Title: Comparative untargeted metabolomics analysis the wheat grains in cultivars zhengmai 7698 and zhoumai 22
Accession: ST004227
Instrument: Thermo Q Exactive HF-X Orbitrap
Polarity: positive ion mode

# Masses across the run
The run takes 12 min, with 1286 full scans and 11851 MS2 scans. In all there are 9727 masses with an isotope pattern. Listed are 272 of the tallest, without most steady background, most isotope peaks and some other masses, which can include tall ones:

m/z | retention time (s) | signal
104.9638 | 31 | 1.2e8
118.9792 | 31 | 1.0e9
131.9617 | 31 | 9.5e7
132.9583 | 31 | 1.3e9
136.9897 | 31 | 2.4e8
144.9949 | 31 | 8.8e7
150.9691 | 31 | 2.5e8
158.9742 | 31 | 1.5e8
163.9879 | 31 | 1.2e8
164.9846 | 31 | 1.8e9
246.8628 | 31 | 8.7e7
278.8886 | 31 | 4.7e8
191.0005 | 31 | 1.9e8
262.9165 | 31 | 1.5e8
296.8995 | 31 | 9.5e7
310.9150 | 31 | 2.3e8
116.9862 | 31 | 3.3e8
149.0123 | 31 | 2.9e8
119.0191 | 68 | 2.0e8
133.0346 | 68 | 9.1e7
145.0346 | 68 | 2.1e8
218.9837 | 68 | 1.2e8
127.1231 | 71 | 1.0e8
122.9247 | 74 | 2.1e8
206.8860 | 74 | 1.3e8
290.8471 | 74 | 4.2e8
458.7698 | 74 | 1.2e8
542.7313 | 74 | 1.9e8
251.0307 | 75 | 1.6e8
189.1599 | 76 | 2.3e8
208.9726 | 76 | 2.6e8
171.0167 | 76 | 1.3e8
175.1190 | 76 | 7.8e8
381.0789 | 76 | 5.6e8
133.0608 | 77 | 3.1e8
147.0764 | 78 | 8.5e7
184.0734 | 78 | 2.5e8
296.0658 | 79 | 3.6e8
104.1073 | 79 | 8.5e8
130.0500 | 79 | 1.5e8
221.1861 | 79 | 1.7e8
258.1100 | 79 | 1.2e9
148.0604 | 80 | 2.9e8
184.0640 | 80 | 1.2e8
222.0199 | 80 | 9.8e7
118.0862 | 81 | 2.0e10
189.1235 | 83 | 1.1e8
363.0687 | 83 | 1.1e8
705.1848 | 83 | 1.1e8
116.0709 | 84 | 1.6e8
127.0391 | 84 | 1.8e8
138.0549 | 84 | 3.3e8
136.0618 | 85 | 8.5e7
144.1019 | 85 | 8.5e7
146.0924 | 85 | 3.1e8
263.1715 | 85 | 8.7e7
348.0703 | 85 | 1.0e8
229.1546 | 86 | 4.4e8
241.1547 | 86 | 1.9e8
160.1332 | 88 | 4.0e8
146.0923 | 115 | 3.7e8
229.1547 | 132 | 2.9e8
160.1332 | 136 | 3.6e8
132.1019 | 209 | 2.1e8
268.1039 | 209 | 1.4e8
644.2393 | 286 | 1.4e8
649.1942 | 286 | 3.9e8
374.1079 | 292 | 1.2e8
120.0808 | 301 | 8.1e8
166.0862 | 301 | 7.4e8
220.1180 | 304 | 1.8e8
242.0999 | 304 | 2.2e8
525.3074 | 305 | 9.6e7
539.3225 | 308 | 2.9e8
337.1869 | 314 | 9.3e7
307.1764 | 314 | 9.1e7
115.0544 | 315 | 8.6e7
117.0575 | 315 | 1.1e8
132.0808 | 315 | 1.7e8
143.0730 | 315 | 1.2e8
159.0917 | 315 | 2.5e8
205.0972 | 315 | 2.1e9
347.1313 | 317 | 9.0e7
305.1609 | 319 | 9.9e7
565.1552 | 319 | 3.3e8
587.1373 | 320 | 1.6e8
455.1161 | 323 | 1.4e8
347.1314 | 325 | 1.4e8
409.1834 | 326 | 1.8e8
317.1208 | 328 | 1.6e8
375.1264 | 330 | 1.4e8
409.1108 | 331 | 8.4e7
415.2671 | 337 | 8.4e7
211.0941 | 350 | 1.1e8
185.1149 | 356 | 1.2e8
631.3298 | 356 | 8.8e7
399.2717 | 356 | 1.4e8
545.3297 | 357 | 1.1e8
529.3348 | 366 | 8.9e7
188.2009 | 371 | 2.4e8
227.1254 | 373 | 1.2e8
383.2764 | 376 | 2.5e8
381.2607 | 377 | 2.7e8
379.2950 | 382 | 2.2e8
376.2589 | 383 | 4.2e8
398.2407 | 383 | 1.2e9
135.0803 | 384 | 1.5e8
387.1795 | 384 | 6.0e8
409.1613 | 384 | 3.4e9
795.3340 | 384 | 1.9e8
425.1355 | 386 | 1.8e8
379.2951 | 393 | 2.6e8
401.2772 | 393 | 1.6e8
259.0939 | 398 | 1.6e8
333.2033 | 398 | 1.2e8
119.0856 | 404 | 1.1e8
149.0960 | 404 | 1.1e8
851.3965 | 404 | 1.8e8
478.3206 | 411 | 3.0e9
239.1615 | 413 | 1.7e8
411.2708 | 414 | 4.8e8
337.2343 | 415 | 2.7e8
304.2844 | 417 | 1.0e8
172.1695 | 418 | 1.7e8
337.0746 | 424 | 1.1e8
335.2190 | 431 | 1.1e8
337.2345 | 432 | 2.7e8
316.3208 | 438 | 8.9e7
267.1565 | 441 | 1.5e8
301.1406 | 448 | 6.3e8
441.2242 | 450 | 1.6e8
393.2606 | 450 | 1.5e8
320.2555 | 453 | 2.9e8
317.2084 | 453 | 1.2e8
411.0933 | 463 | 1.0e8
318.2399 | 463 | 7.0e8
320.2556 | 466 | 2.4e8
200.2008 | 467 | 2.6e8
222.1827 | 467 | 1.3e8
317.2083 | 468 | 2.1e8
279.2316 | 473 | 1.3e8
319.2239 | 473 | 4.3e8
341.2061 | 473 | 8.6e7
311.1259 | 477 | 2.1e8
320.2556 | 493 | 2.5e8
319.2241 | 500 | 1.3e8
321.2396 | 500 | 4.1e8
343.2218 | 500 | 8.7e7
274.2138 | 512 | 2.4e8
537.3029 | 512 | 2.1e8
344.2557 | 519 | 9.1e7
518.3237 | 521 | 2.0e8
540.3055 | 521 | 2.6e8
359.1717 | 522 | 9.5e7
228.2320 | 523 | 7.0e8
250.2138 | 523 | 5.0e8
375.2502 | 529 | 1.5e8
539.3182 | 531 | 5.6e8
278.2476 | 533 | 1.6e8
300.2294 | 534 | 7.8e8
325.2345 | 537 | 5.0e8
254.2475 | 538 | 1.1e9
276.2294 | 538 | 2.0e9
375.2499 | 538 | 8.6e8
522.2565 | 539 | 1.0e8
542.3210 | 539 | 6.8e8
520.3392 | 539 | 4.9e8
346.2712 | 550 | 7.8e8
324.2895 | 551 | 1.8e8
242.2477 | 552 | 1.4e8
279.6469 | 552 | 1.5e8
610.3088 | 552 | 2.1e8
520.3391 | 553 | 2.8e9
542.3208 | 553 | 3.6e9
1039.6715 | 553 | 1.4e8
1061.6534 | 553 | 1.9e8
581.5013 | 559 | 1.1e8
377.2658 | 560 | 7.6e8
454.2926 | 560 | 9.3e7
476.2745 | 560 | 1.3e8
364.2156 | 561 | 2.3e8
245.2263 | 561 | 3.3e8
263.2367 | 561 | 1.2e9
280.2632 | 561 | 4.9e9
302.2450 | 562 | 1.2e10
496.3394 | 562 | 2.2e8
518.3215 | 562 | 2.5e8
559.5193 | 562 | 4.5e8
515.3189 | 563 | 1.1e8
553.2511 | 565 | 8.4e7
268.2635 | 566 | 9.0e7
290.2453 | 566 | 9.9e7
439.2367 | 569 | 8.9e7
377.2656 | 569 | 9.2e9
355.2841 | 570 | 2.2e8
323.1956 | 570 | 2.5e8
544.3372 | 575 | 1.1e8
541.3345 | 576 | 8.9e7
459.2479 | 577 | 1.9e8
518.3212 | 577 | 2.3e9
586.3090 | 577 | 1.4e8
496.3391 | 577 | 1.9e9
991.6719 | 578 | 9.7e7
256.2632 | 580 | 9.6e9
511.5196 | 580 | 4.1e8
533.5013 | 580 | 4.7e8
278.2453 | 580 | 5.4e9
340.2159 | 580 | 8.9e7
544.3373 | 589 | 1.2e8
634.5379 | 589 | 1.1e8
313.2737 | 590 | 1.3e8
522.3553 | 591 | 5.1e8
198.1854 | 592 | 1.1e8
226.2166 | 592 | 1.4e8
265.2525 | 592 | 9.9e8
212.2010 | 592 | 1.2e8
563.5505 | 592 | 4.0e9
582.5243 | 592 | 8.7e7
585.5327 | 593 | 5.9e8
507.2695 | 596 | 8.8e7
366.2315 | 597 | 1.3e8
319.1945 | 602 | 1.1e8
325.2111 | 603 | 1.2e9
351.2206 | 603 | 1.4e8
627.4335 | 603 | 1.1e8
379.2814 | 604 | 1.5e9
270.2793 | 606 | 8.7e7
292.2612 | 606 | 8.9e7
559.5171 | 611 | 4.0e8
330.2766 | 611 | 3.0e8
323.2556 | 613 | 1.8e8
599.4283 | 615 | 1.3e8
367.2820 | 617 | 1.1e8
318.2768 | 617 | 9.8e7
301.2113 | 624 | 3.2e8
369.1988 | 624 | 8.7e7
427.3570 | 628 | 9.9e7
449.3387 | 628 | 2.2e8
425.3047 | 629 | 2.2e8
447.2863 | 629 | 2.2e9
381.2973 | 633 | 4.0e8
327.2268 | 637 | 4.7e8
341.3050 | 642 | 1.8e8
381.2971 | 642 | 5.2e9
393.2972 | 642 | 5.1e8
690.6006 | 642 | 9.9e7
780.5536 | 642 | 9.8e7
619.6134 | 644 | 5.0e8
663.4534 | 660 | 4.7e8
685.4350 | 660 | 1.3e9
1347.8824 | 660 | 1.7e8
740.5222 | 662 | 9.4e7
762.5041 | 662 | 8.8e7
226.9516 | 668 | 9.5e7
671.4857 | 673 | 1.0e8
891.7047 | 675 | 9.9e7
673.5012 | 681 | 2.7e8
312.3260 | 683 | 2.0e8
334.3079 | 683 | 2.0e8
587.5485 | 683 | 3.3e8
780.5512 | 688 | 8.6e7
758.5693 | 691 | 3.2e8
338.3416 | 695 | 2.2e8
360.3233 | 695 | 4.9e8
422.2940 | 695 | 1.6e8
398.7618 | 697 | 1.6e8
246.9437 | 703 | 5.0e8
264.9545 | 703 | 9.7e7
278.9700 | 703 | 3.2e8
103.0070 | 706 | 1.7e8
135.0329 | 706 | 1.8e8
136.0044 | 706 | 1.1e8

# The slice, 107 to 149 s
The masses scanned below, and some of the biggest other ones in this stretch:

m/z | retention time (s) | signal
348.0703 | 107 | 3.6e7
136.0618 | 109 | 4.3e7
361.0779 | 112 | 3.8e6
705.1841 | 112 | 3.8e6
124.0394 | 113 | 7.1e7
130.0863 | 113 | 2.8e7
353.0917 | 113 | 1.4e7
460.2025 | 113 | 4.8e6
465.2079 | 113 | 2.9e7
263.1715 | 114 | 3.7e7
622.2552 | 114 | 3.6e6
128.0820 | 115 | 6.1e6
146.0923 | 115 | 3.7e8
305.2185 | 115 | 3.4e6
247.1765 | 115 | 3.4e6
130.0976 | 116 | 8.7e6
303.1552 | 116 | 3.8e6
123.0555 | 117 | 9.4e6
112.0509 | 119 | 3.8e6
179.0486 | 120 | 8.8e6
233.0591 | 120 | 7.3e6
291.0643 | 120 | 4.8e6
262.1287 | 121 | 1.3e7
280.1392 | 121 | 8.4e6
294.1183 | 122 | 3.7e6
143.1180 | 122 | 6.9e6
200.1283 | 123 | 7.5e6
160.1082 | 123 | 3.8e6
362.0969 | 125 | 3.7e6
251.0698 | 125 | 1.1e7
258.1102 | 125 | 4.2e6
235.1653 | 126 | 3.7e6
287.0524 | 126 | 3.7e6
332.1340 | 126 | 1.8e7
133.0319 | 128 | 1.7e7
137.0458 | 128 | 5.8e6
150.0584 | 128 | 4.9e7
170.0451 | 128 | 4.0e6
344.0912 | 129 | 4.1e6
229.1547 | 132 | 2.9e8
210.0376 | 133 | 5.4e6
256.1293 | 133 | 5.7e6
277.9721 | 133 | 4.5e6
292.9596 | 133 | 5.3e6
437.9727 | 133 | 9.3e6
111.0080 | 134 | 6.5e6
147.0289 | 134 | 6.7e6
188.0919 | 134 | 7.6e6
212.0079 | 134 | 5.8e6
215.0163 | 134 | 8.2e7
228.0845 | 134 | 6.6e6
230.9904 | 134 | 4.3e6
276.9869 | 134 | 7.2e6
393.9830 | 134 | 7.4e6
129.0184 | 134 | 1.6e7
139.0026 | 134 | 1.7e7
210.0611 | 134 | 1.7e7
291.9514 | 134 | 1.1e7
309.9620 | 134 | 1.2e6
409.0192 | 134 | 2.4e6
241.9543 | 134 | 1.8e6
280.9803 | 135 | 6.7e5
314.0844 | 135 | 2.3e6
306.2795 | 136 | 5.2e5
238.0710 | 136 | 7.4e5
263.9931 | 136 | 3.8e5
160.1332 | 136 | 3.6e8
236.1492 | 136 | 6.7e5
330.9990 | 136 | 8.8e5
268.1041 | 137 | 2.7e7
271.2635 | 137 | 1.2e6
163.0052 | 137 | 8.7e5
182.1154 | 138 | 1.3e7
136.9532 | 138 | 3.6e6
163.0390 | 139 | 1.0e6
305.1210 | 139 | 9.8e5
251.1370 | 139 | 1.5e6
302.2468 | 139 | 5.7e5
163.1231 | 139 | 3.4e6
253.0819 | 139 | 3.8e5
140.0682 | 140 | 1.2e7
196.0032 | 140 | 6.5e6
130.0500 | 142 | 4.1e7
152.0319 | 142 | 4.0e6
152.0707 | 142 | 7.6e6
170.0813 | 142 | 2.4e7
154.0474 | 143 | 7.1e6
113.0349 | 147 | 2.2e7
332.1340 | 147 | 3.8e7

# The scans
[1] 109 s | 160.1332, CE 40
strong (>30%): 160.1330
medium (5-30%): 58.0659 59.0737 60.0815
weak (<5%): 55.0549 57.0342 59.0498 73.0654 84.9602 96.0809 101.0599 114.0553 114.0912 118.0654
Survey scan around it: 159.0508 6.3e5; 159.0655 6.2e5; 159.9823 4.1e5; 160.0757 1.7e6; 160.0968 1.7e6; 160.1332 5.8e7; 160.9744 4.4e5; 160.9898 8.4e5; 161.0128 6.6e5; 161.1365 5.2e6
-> Composition C8H18NO2+; not identified further.
Peaks: 55.0549 C4H7+; 58.0659 C3H8N+; 59.0498 C3H7O+; 60.0815 C3H10N+; 160.1330 C8H18NO2+ (precursor)

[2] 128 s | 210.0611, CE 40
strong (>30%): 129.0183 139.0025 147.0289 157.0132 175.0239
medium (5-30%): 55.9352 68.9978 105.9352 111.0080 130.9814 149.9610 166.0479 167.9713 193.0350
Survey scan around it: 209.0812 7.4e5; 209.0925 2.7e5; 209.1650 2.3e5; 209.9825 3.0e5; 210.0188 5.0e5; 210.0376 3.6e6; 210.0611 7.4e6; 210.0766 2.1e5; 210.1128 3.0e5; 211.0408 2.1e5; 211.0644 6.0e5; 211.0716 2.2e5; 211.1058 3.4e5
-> Likely Citric acid, O=C(O)CC(O)(CC(=O)O)C(=O)O (C6H8O7, [M+NH4]+). Likely class: Carboxylic acids and derivatives.
Ranked candidates for C6H8O7 [M+NH4]+: Citric acid, O=C(O)CC(O)(CC(=O)O)C(=O)O, p=87%; none of these, p=13%
Peaks: 68.9978 C3HO2+; 111.0080 C5H3O3+; 129.0183 C5H5O4+; 147.0289 C5H7O5+ loss of CH5NO2; 157.0132 C6H5O5+ loss of 2 H2O + NH3; 175.0239 C6H7O6+ loss of H2O + NH3; 193.0350 C6H9O7+ loss of NH3

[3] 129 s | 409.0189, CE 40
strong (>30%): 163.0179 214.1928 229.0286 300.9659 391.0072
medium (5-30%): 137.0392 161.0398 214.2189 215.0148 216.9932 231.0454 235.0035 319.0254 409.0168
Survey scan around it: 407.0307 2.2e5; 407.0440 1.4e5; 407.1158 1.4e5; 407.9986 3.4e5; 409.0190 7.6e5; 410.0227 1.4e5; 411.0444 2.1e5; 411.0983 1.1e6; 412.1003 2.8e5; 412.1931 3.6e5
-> Likely metal adduct ion. This scan alone may not settle the call.

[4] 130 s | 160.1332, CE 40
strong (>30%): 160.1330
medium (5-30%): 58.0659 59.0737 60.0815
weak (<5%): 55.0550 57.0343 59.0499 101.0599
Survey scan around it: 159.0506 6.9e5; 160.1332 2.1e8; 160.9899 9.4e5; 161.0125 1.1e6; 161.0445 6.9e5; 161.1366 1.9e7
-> Composition C8H18NO2+; not identified further.
Peaks: 58.0659 C3H8N+; 59.0499 C3H7O+; 60.0815 C3H10N+; 160.1330 C8H18NO2+ (precursor)

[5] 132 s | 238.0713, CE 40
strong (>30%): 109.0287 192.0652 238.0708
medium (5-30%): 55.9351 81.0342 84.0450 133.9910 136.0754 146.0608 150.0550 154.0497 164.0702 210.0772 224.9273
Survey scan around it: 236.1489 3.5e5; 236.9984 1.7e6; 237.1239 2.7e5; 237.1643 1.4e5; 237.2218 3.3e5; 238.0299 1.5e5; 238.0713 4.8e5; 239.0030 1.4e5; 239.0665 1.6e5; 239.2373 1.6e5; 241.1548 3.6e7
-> Best ion formula, uncertain: C11H12NO5+.
Peaks: 81.0342 C5H5O+; 84.0450 C4H6NO+; 109.0287 C6H5O2+; 136.0754 C8H10NO+; 146.0608 C9H8NO+ loss of C2H4O4; 150.0550 C8H8NO2+ loss of C3H4O3; 154.0497 C7H8NO3+ loss of C4H4O2; 164.0702 C9H10NO2+ loss of C2H2O3; 192.0652 C10H10NO3+ loss of CH2O2; 210.0772 C10H12NO4+ loss of CO; 238.0708 C11H12NO5+ (precursor)

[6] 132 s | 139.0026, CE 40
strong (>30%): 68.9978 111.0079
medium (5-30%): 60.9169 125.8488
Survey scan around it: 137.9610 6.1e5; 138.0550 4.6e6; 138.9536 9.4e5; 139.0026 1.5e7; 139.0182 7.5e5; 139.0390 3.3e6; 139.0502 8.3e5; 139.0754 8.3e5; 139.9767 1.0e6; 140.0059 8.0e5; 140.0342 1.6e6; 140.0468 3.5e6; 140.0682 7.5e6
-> Composition C6H3O4+; not identified further.
Ranked candidates for C6H2O4 [M+H]+: 3,7-dioxatricyclo[4.1.1.02,4]octa-1,4,6(8)-triene-5,8-diol, Oc1c2c(O)c3c(c1O2)O3, p=6%; cyclohex-5-ene-1,2,3,4-tetrone, O=c1ccc(=O)c(=O)c1=O, p=5%; none of these, p=89%
Peaks: 68.9978 C3HO2+ loss of C3H2O2; 111.0079 C5H3O3+ loss of CO

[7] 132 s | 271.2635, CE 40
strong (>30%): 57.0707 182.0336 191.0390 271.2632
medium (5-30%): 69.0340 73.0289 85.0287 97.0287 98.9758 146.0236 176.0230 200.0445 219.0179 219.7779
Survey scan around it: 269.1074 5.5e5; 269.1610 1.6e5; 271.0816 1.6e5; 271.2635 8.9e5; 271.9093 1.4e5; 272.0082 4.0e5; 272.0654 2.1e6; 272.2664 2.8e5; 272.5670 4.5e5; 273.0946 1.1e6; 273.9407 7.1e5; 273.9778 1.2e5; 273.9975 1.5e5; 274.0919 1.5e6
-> Best ion formula, uncertain: C17H35O2+. This scan alone may not settle the call. Much of the strong signal is not assigned to this ion.

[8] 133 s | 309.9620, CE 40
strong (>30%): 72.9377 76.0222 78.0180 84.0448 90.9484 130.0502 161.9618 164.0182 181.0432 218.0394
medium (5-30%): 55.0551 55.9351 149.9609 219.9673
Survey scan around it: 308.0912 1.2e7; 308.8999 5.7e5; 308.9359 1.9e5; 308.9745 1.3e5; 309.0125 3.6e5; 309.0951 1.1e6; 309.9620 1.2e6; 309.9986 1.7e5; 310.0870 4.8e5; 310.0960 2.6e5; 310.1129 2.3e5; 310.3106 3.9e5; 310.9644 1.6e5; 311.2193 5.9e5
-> By mass alone: 84.0448 C4H6NO+. Possible markers: 84.0448 (glutamate or glutamine fragment). The spectrum may be mixed.

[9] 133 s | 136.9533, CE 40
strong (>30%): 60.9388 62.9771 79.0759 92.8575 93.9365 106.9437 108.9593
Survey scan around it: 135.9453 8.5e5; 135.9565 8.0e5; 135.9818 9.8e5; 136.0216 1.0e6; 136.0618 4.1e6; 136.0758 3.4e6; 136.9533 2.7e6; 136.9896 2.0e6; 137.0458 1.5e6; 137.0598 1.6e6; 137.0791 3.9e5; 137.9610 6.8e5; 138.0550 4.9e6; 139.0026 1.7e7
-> Likely inorganic or metal-containing ion. The spectrum may be mixed.

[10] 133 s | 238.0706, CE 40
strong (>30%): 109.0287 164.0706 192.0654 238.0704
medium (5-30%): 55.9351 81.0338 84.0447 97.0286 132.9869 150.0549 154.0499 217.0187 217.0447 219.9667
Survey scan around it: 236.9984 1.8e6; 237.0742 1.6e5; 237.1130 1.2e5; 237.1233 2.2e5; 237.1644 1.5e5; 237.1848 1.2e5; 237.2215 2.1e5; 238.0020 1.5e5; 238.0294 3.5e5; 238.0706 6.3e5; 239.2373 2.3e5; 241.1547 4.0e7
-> Best ion formula, uncertain: C11H12NO5+.
Peaks: 81.0338 C5H5O+; 84.0447 C4H6NO+; 97.0286 C5H5O2+; 109.0287 C6H5O2+; 150.0549 C8H8NO2+ loss of C3H4O3; 154.0499 C7H8NO3+ loss of C4H4O2; 164.0706 C9H10NO2+ loss of C2H2O3; 192.0654 C10H10NO3+ loss of CH2O2; 238.0704 C11H12NO5+ (precursor)

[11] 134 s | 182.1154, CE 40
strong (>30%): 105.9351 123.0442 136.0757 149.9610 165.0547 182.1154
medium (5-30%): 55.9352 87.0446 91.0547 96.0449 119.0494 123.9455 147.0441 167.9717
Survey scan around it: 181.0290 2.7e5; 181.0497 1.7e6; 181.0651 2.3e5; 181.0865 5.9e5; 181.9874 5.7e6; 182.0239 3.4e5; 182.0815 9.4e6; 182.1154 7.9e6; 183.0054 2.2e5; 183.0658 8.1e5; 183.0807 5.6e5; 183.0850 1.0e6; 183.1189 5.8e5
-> Composition C8H17NNaO2+; not identified further. This ion alone may not settle the call. Much of the strong signal is not assigned to this ion. The spectrum may be mixed.

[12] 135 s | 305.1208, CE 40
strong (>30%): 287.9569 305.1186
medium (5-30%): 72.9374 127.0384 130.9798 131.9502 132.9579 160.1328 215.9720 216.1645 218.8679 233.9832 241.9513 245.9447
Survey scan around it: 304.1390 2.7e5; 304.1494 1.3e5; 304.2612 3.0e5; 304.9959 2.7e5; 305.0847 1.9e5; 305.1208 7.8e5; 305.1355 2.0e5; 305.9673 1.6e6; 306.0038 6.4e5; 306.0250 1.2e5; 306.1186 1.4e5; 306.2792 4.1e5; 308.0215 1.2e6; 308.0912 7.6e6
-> No confident match or formula.

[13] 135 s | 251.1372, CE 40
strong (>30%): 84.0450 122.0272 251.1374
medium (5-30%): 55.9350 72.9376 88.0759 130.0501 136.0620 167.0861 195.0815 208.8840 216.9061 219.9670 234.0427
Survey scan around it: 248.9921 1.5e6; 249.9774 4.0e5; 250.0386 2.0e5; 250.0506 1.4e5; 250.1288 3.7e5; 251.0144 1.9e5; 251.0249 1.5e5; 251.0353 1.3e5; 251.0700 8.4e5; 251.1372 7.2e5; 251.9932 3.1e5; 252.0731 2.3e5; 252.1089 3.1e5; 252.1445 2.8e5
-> Best ion formula, uncertain: C11H20N2NaO3+. This ion alone may not settle the call. The spectrum may be mixed.

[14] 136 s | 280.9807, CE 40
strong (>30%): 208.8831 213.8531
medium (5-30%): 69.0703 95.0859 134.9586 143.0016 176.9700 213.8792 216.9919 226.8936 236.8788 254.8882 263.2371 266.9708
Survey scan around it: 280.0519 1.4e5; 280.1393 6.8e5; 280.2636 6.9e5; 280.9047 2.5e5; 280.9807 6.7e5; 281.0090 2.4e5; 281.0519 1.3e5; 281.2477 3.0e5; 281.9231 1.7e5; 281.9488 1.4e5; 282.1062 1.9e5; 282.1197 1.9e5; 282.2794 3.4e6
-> Likely inorganic or metal-containing ion. The spectrum may be mixed.

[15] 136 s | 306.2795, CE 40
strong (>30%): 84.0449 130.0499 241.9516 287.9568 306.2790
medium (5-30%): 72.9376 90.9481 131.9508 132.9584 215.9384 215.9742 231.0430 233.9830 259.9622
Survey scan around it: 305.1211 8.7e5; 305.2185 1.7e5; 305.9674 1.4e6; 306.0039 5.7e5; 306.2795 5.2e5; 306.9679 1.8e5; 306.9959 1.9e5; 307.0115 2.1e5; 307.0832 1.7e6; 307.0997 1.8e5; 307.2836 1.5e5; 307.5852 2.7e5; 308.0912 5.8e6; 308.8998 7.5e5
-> By mass alone: 84.0449 C4H6NO+. Possible markers: 84.0449 (glutamate or glutamine fragment). The spectrum may be mixed.

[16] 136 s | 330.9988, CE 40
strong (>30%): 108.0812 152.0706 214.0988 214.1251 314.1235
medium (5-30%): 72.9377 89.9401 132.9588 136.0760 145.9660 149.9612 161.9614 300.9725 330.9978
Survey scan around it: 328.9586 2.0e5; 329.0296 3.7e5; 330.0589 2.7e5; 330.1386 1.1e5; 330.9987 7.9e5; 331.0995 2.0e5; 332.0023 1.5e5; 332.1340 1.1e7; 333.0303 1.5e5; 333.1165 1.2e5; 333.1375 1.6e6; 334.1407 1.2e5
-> Likely iron adduct ion: FeC10H13NO8+.

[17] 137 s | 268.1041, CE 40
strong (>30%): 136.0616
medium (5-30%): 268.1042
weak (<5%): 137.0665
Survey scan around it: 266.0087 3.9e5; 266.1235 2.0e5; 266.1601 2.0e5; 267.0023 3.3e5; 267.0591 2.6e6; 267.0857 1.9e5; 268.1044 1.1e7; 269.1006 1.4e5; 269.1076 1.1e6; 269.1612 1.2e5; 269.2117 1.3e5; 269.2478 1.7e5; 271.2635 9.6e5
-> Likely Adenosine, Nc1ncnc2c1ncn2C1OC(CO)C(O)C1O (C10H13N5O4, [M+H]+).
Ranked candidates for C10H13N5O4 [M+H]+: Adenosine, Nc1ncnc2c1ncn2C1OC(CO)C(O)C1O, p=75%; none of these, p=25%
Peaks: 136.0616 C5H6N5+ protonated adenine; 268.1042 C10H14N5O4+ (precursor)

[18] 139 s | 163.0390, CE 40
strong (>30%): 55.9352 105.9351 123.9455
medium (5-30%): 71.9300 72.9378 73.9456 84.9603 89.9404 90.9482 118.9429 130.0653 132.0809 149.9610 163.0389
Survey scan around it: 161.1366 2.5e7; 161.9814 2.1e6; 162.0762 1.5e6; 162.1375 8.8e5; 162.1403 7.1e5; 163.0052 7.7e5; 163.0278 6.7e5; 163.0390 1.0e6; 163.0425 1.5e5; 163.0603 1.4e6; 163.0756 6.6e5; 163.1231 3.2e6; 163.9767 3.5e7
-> Likely inorganic or metal-containing ion. The spectrum may be mixed.

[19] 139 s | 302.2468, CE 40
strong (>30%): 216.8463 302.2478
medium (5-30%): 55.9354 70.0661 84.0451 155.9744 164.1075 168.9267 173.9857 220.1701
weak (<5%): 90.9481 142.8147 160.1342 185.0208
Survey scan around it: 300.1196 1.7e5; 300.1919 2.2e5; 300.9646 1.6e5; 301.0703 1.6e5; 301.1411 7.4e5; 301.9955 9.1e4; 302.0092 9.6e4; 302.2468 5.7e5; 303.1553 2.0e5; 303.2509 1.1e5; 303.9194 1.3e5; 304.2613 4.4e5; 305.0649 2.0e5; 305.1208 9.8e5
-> Best ion formula, uncertain: C20H32NO+. This scan alone may not settle the call.

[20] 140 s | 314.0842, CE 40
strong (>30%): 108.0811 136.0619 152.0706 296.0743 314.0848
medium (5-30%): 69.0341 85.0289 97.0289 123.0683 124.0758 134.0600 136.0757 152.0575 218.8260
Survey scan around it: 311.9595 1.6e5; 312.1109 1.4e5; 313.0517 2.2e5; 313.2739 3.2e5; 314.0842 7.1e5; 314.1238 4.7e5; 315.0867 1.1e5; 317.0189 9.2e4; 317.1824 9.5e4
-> Precursor loses H2O to 296.0743. By mass alone: 136.0619 C5H6N5+, 124.0758 C7H10NO+, 108.0811 C7H10N+, 97.0289 C5H5O2+, 85.0289 C4H5O2+, 69.0341 C4H5O+. Possible markers: 136.0619 (protonated adenine).

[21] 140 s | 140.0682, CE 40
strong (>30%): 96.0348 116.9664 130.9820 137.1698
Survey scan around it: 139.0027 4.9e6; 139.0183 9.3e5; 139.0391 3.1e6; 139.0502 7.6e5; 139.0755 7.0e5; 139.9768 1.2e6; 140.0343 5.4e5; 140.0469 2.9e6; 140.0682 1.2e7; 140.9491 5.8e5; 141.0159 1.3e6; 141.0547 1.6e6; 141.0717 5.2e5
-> Composition C5H11NNaO2+; not identified further. Possibly formed in the source. Much of the strong signal is not assigned to this ion.

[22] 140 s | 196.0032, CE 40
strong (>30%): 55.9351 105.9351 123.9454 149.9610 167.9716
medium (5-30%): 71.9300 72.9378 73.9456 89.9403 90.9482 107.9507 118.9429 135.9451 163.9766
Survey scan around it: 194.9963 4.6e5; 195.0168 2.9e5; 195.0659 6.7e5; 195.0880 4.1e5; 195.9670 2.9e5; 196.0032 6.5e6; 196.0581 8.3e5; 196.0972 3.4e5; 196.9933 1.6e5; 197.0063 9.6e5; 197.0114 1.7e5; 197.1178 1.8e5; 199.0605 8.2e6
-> Likely inorganic or metal-containing ion.

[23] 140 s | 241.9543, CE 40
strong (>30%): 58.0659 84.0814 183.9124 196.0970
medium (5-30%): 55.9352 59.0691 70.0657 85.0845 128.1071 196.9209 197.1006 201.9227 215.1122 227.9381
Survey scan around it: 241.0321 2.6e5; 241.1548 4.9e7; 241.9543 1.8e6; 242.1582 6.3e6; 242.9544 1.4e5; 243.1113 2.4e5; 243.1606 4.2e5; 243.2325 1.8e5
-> Likely iron adduct ion: FeC4H10O6S+. The spectrum may be mixed.

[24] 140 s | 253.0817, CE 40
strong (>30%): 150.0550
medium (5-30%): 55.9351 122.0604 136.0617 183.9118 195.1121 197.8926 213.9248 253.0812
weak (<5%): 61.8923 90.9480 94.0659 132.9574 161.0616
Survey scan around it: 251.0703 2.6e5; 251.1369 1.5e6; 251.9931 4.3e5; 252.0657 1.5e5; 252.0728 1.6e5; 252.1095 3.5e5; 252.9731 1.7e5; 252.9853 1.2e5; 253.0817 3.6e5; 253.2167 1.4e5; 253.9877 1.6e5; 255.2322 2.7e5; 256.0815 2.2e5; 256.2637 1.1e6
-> Candidate ion formulas, none certain: C11H13N2O5+ 0.62. Top candidate: [M+H]+ of C11H12N2O5. If C11H13N2O5+: fragment formulas: 150.0550 C8H8NO2+, 122.0604 C7H8NO+, 94.0659 C6H8N+. The spectrum may be mixed.

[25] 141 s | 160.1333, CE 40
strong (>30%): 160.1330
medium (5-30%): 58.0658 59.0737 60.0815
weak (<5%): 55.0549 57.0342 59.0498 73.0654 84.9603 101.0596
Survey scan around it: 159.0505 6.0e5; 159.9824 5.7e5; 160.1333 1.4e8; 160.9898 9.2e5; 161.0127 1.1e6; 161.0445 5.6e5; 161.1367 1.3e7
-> Composition C8H18NO2+; not identified further.
Peaks: 58.0658 C3H8N+; 59.0498 C3H7O+; 60.0815 C3H10N+; 160.1330 C8H18NO2+ (precursor)

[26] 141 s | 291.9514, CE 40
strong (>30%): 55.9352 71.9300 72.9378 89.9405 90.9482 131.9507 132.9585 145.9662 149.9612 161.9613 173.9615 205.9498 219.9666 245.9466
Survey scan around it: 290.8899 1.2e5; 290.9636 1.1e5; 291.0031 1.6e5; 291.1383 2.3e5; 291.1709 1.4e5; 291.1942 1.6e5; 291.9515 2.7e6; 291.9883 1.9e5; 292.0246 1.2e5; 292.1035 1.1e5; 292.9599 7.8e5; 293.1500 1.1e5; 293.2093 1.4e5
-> Likely inorganic or metal-containing ion.

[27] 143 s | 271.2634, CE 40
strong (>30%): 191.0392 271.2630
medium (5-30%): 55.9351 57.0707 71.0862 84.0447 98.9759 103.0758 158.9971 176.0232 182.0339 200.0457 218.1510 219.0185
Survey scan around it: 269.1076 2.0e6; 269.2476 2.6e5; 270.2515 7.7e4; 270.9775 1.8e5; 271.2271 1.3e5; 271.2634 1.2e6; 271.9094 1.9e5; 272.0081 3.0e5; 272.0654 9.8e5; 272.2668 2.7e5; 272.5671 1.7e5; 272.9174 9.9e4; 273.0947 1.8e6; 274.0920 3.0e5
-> By mass alone: 103.0758 C5H11O2+, 71.0862 C5H11+.

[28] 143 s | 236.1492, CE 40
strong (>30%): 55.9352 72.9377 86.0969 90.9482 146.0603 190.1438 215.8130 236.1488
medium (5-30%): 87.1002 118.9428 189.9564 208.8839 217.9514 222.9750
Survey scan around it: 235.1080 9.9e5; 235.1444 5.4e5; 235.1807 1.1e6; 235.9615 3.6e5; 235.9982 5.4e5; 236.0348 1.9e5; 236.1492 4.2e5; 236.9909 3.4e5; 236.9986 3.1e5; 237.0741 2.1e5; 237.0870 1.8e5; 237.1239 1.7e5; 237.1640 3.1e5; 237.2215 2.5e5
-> Best ion formula, uncertain: C10H22NO5+. Much of the strong signal is not assigned to this ion. The spectrum may be mixed.

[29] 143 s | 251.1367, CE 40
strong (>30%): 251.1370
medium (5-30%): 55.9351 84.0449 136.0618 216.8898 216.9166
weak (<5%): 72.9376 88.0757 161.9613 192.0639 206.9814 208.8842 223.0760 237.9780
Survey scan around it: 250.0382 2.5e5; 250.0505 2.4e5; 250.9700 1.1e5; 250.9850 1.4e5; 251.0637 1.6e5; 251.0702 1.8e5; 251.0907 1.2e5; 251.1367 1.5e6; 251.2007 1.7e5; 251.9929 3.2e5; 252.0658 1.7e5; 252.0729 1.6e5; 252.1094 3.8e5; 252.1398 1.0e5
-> Composition C11H20N2NaO3+; not identified further. This ion alone may not settle the call.

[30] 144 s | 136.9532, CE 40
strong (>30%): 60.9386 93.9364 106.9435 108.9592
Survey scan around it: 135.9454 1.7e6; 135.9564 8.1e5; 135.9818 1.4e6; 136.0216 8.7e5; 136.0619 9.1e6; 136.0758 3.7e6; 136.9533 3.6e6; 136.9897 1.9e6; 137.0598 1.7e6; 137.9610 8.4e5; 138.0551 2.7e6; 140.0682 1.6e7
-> Likely inorganic or metal-containing ion. The spectrum may be mixed.

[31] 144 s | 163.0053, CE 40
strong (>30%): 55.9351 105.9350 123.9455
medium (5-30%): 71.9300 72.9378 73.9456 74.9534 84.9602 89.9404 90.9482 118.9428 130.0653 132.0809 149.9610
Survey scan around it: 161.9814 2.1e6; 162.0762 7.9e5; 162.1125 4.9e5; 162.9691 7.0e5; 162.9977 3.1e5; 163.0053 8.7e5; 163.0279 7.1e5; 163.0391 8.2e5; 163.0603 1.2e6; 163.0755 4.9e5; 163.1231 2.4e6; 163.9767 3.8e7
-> Likely inorganic or metal-containing ion. The spectrum may be mixed.

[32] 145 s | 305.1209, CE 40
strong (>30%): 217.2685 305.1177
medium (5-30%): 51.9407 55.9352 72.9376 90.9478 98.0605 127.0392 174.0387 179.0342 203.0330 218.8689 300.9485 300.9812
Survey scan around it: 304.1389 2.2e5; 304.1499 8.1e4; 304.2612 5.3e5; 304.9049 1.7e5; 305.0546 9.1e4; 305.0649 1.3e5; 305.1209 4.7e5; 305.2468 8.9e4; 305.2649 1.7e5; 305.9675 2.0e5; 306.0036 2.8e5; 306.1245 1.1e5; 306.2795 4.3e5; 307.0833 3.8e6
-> By mass alone: 127.0392 C6H7O3+, 98.0605 C5H8NO+. The spectrum may be mixed.

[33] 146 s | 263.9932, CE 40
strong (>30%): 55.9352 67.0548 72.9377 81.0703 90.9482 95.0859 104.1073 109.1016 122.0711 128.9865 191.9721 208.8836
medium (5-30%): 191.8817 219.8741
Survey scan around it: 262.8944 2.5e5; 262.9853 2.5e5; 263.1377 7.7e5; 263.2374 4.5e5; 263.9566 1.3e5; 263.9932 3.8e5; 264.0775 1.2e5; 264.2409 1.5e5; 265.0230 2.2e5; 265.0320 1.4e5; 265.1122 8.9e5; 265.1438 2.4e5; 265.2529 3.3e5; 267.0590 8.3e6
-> Likely inorganic or metal-containing ion. The spectrum may be mixed.

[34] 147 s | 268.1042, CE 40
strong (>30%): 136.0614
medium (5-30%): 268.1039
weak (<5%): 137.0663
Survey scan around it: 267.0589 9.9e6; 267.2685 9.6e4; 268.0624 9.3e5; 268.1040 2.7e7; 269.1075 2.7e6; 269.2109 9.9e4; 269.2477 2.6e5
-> Likely Adenosine, Nc1ncnc2c1ncn2C1OC(CO)C(O)C1O (C10H13N5O4, [M+H]+).
Ranked candidates for C10H13N5O4 [M+H]+: Adenosine, Nc1ncnc2c1ncn2C1OC(CO)C(O)C1O, p=75%; none of these, p=25%

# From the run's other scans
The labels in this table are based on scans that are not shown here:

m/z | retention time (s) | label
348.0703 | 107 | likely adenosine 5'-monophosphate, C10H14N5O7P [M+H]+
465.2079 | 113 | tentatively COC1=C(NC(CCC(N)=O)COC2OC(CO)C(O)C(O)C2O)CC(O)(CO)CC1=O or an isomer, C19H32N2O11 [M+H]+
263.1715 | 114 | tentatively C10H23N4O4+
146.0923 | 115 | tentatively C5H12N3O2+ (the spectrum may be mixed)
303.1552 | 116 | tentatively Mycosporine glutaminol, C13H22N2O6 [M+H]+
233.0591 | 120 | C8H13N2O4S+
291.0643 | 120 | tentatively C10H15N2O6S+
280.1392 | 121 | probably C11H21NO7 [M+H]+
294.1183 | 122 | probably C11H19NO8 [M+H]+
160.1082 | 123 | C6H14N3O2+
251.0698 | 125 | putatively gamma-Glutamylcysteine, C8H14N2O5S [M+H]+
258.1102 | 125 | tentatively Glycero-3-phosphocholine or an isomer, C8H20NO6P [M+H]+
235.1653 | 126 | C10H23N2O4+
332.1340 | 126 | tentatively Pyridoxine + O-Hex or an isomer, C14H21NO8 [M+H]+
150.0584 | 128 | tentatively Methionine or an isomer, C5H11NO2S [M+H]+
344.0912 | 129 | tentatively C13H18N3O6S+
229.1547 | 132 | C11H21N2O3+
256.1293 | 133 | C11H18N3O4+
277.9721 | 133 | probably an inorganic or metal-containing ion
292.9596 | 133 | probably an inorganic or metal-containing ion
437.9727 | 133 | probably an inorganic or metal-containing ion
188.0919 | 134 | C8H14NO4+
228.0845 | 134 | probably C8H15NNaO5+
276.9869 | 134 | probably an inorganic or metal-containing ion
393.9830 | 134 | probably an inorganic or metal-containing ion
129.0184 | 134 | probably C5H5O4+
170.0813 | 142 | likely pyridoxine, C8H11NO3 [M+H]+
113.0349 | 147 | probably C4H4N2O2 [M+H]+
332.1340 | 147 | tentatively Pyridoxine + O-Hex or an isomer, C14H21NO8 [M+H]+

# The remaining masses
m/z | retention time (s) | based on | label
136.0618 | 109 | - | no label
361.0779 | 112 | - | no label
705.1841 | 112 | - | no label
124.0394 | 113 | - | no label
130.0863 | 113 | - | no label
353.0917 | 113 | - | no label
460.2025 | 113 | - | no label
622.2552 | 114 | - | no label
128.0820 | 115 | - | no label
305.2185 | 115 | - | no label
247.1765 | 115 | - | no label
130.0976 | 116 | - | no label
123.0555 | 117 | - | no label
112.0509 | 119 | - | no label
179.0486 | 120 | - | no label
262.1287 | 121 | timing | probably [M+H-H2O]+ of the molecule that gives 280.1392 (C11H21NO7)
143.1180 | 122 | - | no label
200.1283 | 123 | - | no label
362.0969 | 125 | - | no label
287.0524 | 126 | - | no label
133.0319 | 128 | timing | probably [M+H-NH3]+ of the molecule that gives 150.0584 (tentatively Methionine or an isomer)
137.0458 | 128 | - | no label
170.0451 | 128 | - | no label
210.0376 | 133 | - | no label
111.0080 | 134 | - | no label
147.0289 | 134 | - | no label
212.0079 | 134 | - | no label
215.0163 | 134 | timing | probably [M+Na]+ of the molecule that gives 210.0611 (likely Citric acid)
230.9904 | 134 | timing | probably [M+K]+ of the molecule that gives 210.0611 (likely Citric acid)
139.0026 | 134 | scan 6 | C6H3O4+
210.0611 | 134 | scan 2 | likely Citric acid, C6H8O7 [M+NH4]+
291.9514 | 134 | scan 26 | probably an inorganic or metal-containing ion
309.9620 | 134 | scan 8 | no label
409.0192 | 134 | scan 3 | probably a metal adduct ion
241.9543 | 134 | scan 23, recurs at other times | probably an iron adduct ion (perhaps background, or a peak's tail)
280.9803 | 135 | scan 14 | probably an inorganic or metal-containing ion
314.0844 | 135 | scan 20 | no label
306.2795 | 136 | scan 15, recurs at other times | no label (perhaps background, or a peak's tail)
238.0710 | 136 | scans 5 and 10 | tentatively C11H12NO5+
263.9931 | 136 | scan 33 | probably an inorganic or metal-containing ion
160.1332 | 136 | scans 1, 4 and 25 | C8H18NO2+
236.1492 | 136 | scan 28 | tentatively C10H22NO5+ (the spectrum may be mixed)
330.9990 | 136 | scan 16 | probably an iron adduct ion
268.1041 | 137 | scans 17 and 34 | likely Adenosine, C10H13N5O4 [M+H]+
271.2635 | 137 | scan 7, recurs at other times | tentatively C17H35O2+ (the spectrum may be mixed) (perhaps background, or a peak's tail)
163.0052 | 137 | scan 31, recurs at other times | probably an inorganic or metal-containing ion (perhaps background, or a peak's tail)
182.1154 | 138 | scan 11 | probably C8H17NNaO2+ (the spectrum may be mixed)
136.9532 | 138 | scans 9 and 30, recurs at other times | probably an inorganic or metal-containing ion (perhaps background, or a peak's tail)
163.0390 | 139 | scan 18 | probably an inorganic or metal-containing ion
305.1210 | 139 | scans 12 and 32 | no label
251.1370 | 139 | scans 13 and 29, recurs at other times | tentatively C11H20N2NaO3+ (the spectrum may be mixed) (perhaps background, or a peak's tail)
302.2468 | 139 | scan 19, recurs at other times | tentatively C20H32NO+ (perhaps background, or a peak's tail)
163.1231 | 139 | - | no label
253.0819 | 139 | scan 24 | no label
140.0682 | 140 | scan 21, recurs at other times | probably C5H11NNaO2+ (the spectrum may be mixed) (perhaps background, or a peak's tail)
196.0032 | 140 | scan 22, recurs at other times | probably an inorganic or metal-containing ion (perhaps background, or a peak's tail)
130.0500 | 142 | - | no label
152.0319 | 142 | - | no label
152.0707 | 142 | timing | probably [M+H-H2O]+ of the molecule that gives 170.0813 (likely pyridoxine)
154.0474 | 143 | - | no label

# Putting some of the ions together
- At 121 s, 2 masses probably come from one molecule, C11H21NO7: 280.1392 [M+H]+ and 262.1287 [M+H-H2O]+.
- At 128 s, 2 masses probably come from one molecule, tentatively Methionine or an isomer (C5H11NO2S): 150.0584 [M+H]+ and 133.0319 [M+H-NH3]+.
- At 134 s, 3 masses probably come from one molecule, likely Citric acid (C6H8O7): 210.0611 [M+NH4]+, 215.0163 [M+Na]+ and 230.9904 [M+K]+.
- At 142 s, 2 masses probably come from one molecule, likely pyridoxine (C8H11NO3): 170.0813 [M+H]+ and 152.0707 [M+H-H2O]+.